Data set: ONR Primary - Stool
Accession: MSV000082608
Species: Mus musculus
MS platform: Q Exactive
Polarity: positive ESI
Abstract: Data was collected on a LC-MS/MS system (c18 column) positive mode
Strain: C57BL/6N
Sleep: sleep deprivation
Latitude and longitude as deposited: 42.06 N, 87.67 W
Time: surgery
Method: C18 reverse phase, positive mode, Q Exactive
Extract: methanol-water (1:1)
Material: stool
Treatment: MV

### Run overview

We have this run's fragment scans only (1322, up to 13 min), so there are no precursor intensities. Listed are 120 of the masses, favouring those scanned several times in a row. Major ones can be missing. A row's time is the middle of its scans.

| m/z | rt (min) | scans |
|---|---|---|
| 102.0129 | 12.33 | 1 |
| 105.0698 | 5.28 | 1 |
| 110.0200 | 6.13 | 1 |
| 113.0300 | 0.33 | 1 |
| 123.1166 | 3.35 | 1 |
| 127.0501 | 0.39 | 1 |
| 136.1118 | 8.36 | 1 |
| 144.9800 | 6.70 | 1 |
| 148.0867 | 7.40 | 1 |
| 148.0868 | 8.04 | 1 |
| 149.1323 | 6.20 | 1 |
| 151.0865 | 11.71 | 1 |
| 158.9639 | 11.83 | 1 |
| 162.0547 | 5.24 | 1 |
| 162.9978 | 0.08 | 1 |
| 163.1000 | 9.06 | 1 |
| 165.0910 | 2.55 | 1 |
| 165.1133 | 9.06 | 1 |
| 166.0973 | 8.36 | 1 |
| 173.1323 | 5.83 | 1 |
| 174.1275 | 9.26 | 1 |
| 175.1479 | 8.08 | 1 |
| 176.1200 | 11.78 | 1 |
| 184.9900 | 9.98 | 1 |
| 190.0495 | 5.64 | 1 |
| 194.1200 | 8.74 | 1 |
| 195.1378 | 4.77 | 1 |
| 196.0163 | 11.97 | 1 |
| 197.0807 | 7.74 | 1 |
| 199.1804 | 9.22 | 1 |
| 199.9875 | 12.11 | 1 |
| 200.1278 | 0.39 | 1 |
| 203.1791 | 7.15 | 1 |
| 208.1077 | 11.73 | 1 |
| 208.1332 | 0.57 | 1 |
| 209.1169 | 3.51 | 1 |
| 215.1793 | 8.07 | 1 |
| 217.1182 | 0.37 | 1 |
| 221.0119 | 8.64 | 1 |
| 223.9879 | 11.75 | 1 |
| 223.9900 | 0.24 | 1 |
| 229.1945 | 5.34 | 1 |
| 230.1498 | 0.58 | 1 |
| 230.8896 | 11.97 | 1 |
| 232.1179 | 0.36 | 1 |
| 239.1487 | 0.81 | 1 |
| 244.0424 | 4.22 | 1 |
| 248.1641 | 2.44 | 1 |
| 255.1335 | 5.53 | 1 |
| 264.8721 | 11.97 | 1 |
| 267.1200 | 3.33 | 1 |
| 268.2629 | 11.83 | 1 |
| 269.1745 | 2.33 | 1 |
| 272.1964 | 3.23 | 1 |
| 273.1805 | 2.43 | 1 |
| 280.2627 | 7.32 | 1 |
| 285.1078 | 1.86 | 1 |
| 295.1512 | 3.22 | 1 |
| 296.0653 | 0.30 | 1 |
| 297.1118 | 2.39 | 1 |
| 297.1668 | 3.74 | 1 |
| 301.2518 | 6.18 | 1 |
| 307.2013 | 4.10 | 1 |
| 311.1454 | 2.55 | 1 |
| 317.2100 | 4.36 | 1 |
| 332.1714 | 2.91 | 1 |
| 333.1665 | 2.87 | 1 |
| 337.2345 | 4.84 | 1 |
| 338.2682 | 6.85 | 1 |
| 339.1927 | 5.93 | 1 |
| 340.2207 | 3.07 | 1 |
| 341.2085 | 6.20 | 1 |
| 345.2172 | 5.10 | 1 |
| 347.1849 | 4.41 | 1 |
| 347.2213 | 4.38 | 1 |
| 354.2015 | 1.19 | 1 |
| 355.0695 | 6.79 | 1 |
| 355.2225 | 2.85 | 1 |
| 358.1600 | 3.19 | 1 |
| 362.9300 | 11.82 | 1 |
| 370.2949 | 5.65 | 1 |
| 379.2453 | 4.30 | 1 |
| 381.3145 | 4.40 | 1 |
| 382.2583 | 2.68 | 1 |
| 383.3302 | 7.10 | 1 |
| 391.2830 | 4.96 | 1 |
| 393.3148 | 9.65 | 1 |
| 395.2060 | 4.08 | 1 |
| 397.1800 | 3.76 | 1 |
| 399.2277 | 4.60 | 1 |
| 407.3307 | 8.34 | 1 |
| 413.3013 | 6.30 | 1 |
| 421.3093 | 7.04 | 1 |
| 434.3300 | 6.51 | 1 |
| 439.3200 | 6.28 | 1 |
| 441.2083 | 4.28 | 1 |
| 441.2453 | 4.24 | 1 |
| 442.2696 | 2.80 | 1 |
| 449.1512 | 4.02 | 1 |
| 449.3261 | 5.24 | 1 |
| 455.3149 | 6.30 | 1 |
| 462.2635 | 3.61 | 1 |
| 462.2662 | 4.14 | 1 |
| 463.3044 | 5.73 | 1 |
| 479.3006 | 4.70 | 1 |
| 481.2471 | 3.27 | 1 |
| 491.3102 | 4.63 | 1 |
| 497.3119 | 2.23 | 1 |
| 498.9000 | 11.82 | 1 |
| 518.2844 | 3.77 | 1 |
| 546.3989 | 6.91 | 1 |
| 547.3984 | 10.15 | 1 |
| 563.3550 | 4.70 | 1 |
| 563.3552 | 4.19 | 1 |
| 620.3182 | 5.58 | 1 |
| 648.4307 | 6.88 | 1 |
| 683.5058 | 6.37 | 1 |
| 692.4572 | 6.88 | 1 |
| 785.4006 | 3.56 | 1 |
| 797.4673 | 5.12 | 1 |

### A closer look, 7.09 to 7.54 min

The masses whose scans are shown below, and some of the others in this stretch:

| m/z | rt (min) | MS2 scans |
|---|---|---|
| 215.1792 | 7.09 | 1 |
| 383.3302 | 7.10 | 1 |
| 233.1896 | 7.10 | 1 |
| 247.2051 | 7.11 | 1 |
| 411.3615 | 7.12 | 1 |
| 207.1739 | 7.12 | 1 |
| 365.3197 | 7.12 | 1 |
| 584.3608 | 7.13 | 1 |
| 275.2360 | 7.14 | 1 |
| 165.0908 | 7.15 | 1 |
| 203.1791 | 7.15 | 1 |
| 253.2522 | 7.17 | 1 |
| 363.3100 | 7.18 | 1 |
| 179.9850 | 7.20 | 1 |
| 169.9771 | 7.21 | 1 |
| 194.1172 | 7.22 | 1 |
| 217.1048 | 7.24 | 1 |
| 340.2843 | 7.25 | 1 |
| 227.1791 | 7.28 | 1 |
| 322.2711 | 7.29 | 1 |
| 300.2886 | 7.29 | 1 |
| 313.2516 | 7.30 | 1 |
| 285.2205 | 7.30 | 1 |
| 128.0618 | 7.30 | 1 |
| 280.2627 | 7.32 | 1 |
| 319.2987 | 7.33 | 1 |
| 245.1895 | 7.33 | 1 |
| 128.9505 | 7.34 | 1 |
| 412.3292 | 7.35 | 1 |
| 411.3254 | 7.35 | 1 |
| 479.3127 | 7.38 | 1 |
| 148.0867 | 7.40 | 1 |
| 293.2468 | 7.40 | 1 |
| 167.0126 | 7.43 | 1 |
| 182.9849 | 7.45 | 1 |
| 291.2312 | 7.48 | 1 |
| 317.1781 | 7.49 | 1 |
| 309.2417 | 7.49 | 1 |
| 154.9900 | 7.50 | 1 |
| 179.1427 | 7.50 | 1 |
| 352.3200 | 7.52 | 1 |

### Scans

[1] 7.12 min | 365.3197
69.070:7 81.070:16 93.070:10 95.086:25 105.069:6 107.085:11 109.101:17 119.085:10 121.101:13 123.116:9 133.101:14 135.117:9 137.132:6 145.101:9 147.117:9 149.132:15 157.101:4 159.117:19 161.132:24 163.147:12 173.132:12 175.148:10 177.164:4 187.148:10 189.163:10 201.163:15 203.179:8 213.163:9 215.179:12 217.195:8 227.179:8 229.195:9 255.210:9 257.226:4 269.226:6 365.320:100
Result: Best ion formula, uncertain: C27H41+.
Assigned peaks:
  365.320 C27H41+ precursor
  269.226 C20H29+ (C7H12 lost)
  257.226 C19H29+
  255.210 C19H27+
  229.195 C17H25+
  227.179 C17H23+
  217.195 C16H25+
  215.179 C16H23+
  213.163 C16H21+
  203.179 C15H23+
  201.163 C15H21+
  189.163 C14H21+
  187.148 C14H19+
  177.164 C13H21+
  175.148 C13H19+
  173.132 C13H17+
  163.147 C12H19+
  161.132 C12H17+
  159.117 C12H15+
  157.101 C12H13+
  149.132 C11H17+
  147.117 C11H15+
  145.101 C11H13+
  137.132 C10H17+
  135.117 C10H15+
  133.101 C10H13+
  123.116 C9H15+
  121.101 C9H13+
  119.085 C9H11+
  109.101 C8H13+
  107.085 C8H11+
  105.069 C8H9+
  95.086 C7H11+
  93.070 C7H9+
  81.070 C6H9+
  69.070 C5H9+

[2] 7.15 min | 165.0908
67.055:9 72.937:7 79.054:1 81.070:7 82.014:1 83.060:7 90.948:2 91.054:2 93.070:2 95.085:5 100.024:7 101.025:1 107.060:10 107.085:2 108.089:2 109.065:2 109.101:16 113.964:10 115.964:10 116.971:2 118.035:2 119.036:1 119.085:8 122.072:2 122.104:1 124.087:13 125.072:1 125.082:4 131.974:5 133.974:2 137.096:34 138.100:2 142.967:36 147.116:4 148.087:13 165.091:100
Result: Composition C10H13O2+; not identified further.

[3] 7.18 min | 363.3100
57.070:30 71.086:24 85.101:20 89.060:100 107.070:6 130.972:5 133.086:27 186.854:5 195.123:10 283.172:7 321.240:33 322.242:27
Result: Likely 3,6,9,12-Tetraoxatetracosan-1-ol, CCCCCCCCCCCCOCCOCCOCCOCCO or a close isomer (C20H42O5, [M+H]+). Likely class: Organooxygen compounds.
Assigned peaks:
  195.123 C8H19O5+
  107.070 C4H11O3+
  85.101 C6H13+
  71.086 C5H11+
  57.070 C4H9+

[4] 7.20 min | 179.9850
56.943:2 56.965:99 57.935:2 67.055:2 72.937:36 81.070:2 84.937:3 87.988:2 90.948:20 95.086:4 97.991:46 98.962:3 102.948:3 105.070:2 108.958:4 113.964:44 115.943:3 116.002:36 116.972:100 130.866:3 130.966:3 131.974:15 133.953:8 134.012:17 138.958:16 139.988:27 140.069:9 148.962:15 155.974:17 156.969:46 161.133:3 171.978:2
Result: Likely inorganic or metal-containing ion.

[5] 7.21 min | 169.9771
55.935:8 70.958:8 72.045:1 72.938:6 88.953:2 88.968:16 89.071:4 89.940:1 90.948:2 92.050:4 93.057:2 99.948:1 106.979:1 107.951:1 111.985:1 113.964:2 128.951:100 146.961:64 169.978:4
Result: Likely inorganic or metal-containing ion.

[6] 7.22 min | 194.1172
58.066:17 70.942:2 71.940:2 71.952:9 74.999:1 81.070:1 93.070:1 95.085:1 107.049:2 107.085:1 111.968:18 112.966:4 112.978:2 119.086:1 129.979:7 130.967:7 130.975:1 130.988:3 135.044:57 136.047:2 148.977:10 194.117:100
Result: Tentatively (4-carboxyphenyl)methyl-trimethylazanium, C[N+](C)(C)Cc1ccc(C(=O)O)cc1 (C11H16NO2, [M]+).
Ranked candidates for C11H16NO2 [M]+:
  (4-carboxyphenyl)methyl-trimethylazanium, C[N+](C)(C)Cc1ccc(C(=O)O)cc1: 0.53
  not listed: 0.47
Assigned peaks:
  194.117 C11H16NO2+ precursor
  135.044 C8H7O2+ (C3H9N lost)
  58.066 C3H8N+

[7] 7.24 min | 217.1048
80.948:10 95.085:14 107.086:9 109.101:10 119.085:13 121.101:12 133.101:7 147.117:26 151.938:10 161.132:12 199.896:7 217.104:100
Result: Likely inorganic or metal-containing ion. This scan alone may not settle the call.

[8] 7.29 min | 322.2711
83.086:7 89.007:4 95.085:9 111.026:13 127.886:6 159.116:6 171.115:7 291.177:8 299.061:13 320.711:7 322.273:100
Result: Composition C18H37NNaO2+; not identified further. Another ion of the same compound would help confirm this.

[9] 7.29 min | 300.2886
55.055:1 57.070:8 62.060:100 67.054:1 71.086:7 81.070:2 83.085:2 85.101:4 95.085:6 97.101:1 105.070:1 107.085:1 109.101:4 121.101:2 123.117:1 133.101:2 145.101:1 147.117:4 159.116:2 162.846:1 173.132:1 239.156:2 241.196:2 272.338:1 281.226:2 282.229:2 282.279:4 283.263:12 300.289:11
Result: Neutral formula C18H37NO2 ([M+H]+); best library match Palmitoylethanolamide, SMILES CCCCCCCCCCCCCCCC(=O)NCCO. In shorthand, NAE 16:0. Chain isomers are possible. (Organic acids and derivatives / Carboximidic acids and derivatives).
Assigned peaks:
  300.289 C18H38NO2+ precursor
  283.263 C18H35O2+ (NH3 lost)
  282.279 C18H36NO+ (H2O lost)
  123.117 C9H15+
  109.101 C8H13+
  97.101 C7H13+
  95.085 C7H11+
  85.101 C6H13+
  83.085 C6H11+
  81.070 C6H9+
  71.086 C5H11+
  67.054 C5H7+
  62.060 C2H8NO+
  57.070 C4H9+
  55.055 C4H7+

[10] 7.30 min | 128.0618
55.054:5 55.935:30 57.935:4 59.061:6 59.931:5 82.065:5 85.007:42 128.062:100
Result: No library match. Formula: undetermined.

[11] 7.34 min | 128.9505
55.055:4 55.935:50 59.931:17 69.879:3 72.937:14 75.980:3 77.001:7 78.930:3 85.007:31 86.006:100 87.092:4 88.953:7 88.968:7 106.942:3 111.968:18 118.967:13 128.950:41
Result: Likely inorganic or metal-containing ion. This scan alone may not settle the call.

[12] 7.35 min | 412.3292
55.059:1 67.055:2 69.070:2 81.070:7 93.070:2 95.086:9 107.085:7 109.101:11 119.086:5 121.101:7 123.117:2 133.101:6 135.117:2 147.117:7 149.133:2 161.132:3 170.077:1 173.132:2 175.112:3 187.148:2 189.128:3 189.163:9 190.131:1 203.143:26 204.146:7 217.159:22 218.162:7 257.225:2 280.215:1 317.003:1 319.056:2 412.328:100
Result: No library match. Formula: undetermined. Small ions: 173.132 C13H17+, 161.132 C12H17+, 149.133 C11H17+, 147.117 C11H15+, 135.117 C10H15+, 133.101 C10H13+, 123.117 C9H15+, 121.101 C9H13+, 119.086 C9H11+, 109.101 C8H13+, 107.085 C8H11+, 95.086 C7H11+, 93.070 C7H9+, 81.070 C6H9+, 69.070 C5H9+, 67.055 C5H7+.

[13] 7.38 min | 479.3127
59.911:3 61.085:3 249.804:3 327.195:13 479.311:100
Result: Best ion formula, uncertain: C29H44NaO4+.
Ranked candidates for C29H44O4 [M+Na]+:
  Callystatin A, CCC(C=CC1CC=CC(=O)O1)=CC(C)CC=CC(C)=CC(C)C(=O)C(C)C(O)C(C)CC: 0.26
  not listed: 0.74
Assigned peaks:
  479.311 C29H44NaO4+ precursor
  327.195 C21H27O3+

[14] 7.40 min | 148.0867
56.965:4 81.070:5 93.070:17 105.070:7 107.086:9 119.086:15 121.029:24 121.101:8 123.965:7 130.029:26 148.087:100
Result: Best ion formula, uncertain: C8H10N3+.

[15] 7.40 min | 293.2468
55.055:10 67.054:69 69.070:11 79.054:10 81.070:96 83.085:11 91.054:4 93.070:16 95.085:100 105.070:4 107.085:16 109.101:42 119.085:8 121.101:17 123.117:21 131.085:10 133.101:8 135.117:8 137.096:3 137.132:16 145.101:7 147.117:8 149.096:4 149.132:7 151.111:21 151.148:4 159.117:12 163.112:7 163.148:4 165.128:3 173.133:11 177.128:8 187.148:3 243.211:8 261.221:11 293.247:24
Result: A weak lead: FA 18:3 methyl ester, C19H32O2, [M+H]+.
Assigned peaks:
  293.247 C19H33O2+ precursor
  261.221 C18H29O+ (CH4O lost)
  243.211 C18H27+
  177.128 C12H17O+
  163.148 C12H19+
  163.112 C11H15O+
  159.117 C12H15+
  151.148 C11H19+
  151.111 C10H15O+
  149.132 C11H17+
  147.117 C11H15+
  145.101 C11H13+
  137.132 C10H17+
  135.117 C10H15+
  133.101 C10H13+
  131.085 C10H11+
  123.117 C9H15+
  121.101 C9H13+
  119.085 C9H11+
  109.101 C8H13+
  107.085 C8H11+
  95.085 C7H11+
  93.070 C7H9+
  83.085 C6H11+
  81.070 C6H9+
  79.054 C6H7+
  69.070 C5H9+
  67.054 C5H7+
  55.055 C4H7+

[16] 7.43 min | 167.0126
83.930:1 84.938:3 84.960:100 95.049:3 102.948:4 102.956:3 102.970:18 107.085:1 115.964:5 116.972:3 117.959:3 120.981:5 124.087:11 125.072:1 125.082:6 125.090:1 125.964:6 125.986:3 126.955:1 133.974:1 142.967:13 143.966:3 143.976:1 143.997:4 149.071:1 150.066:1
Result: Likely inorganic or metal-containing ion.

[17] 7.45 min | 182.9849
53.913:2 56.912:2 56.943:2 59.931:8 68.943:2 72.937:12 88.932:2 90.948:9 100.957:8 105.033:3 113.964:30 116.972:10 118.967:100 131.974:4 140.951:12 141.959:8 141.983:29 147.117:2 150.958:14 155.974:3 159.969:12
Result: Likely inorganic or metal-containing ion.

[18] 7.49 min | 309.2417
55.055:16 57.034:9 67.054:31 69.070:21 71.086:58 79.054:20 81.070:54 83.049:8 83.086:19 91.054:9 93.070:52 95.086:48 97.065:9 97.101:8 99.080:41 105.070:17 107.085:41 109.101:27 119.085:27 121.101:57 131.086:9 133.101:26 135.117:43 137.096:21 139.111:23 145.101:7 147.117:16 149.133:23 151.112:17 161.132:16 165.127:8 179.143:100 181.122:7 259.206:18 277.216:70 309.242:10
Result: A weak lead: FA 18:3;O methyl ester, C19H32O3, [M+H]+.
Assigned peaks:
  309.242 C19H33O3+ precursor
  277.216 C18H29O2+ (CH4O lost)
  259.206 C18H27O+
  181.122 C11H17O2+
  179.143 C12H19O+
  165.127 C11H17O+
  161.132 C12H17+
  151.112 C10H15O+
  149.133 C11H17+
  147.117 C11H15+
  145.101 C11H13+
  139.111 C9H15O+
  137.096 C9H13O+
  135.117 C10H15+
  133.101 C10H13+
  131.086 C10H11+
  121.101 C9H13+
  119.085 C9H11+
  109.101 C8H13+
  107.085 C8H11+
  105.070 C8H9+
  99.080 C6H11O+
  97.101 C7H13+
  97.065 C6H9O+
  95.086 C7H11+
  93.070 C7H9+
  91.054 C7H7+
  83.086 C6H11+
  83.049 C5H7O+
  81.070 C6H9+
  79.054 C6H7+
  71.086 C5H11+
  69.070 C5H9+
  67.054 C5H7+
  57.034 C3H5O+
  55.055 C4H7+

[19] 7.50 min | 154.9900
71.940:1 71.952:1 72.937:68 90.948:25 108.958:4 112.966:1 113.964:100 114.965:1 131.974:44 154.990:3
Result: Likely inorganic or metal-containing ion.

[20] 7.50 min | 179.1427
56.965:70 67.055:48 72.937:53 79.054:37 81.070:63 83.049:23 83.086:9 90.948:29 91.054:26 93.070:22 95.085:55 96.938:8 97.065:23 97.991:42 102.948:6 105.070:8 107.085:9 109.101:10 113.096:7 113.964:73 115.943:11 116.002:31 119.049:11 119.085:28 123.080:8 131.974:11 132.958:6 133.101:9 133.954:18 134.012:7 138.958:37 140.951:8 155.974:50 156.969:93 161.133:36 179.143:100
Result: Best ion formula, uncertain: C12H19O+. Possibly formed in the source.

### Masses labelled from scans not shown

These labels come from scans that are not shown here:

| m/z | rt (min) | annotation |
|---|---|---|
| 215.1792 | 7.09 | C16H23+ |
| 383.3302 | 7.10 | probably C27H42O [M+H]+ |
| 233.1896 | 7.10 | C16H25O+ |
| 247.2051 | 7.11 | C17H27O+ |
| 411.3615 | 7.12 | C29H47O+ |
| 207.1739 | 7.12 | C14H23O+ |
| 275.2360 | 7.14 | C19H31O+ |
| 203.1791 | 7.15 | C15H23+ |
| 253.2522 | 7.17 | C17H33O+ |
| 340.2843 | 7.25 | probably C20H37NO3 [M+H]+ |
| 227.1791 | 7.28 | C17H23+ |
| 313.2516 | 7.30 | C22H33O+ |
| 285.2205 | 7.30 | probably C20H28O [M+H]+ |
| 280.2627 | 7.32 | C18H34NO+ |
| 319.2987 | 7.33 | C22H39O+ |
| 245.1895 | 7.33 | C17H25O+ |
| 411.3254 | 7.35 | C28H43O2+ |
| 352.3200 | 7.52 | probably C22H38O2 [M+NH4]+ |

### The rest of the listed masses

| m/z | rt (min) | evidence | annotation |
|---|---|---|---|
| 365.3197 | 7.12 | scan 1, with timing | probably [M+H-H2O]+ of the molecule that gives 383.3302 (C27H42O) |
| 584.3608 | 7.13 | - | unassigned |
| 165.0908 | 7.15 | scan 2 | probably C10H13O2+ |
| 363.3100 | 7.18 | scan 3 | likely 3,6,9,12-Tetraoxatetracosan-1-ol or an isomer, C20H42O5 [M+H]+, usually a lab contaminant |
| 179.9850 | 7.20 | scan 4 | probably an inorganic or metal-containing ion |
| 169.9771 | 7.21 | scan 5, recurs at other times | probably an inorganic or metal-containing ion (perhaps background, or a peak's tail) |
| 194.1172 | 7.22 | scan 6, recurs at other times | tentatively (4-carboxyphenyl)methyl-trimethylazanium, C11H16NO2 [M]+, usually a lab contaminant (perhaps background, or a peak's tail) |
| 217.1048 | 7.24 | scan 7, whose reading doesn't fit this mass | unassigned |
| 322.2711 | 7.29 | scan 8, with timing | probably [M+Na]+ of the molecule that gives 300.2886 (putatively Palmitoylethanolamide or an isomer) |
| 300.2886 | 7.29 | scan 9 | putatively Palmitoylethanolamide or an isomer, C18H37NO2 [M+H]+ |
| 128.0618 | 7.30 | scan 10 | unassigned |
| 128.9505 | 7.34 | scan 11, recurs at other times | probably an inorganic or metal-containing ion (perhaps background, or a peak's tail) |
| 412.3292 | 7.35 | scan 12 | unassigned |
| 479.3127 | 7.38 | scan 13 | tentatively C29H44NaO4+ |
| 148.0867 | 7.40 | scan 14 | tentatively C8H10N3+ |
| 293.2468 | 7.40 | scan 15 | tentatively FA 18:3 methyl ester, C19H32O2 [M+H]+ |
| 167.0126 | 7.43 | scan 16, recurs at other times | probably an inorganic or metal-containing ion (perhaps background, or a peak's tail) |
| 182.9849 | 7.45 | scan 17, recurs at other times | probably an inorganic or metal-containing ion (perhaps background, or a peak's tail) |
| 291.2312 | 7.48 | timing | probably [M+H-H2O]+ of the molecule that gives 309.2417 (tentatively FA 18:3;O methyl ester) |
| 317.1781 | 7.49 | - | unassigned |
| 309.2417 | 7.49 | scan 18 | tentatively FA 18:3;O methyl ester, C19H32O3 [M+H]+ |
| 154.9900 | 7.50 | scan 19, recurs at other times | probably an inorganic or metal-containing ion (perhaps background, or a peak's tail) |
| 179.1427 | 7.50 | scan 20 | tentatively C12H19O+ |

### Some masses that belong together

- At 7.10 min, 2 masses probably come from one molecule, C27H42O: 383.3302 [M+H]+ and 365.3197 [M+H-H2O]+.
- At 7.29 min, 2 masses probably come from one molecule, putatively Palmitoylethanolamide or an isomer (C18H37NO2): 300.2886 [M+H]+ and 322.2711 [M+Na]+.
- At 7.49 min, 2 masses probably come from one molecule, tentatively FA 18:3;O methyl ester (C19H32O3): 309.2417 [M+H]+ and 291.2312 [M+H-H2O]+.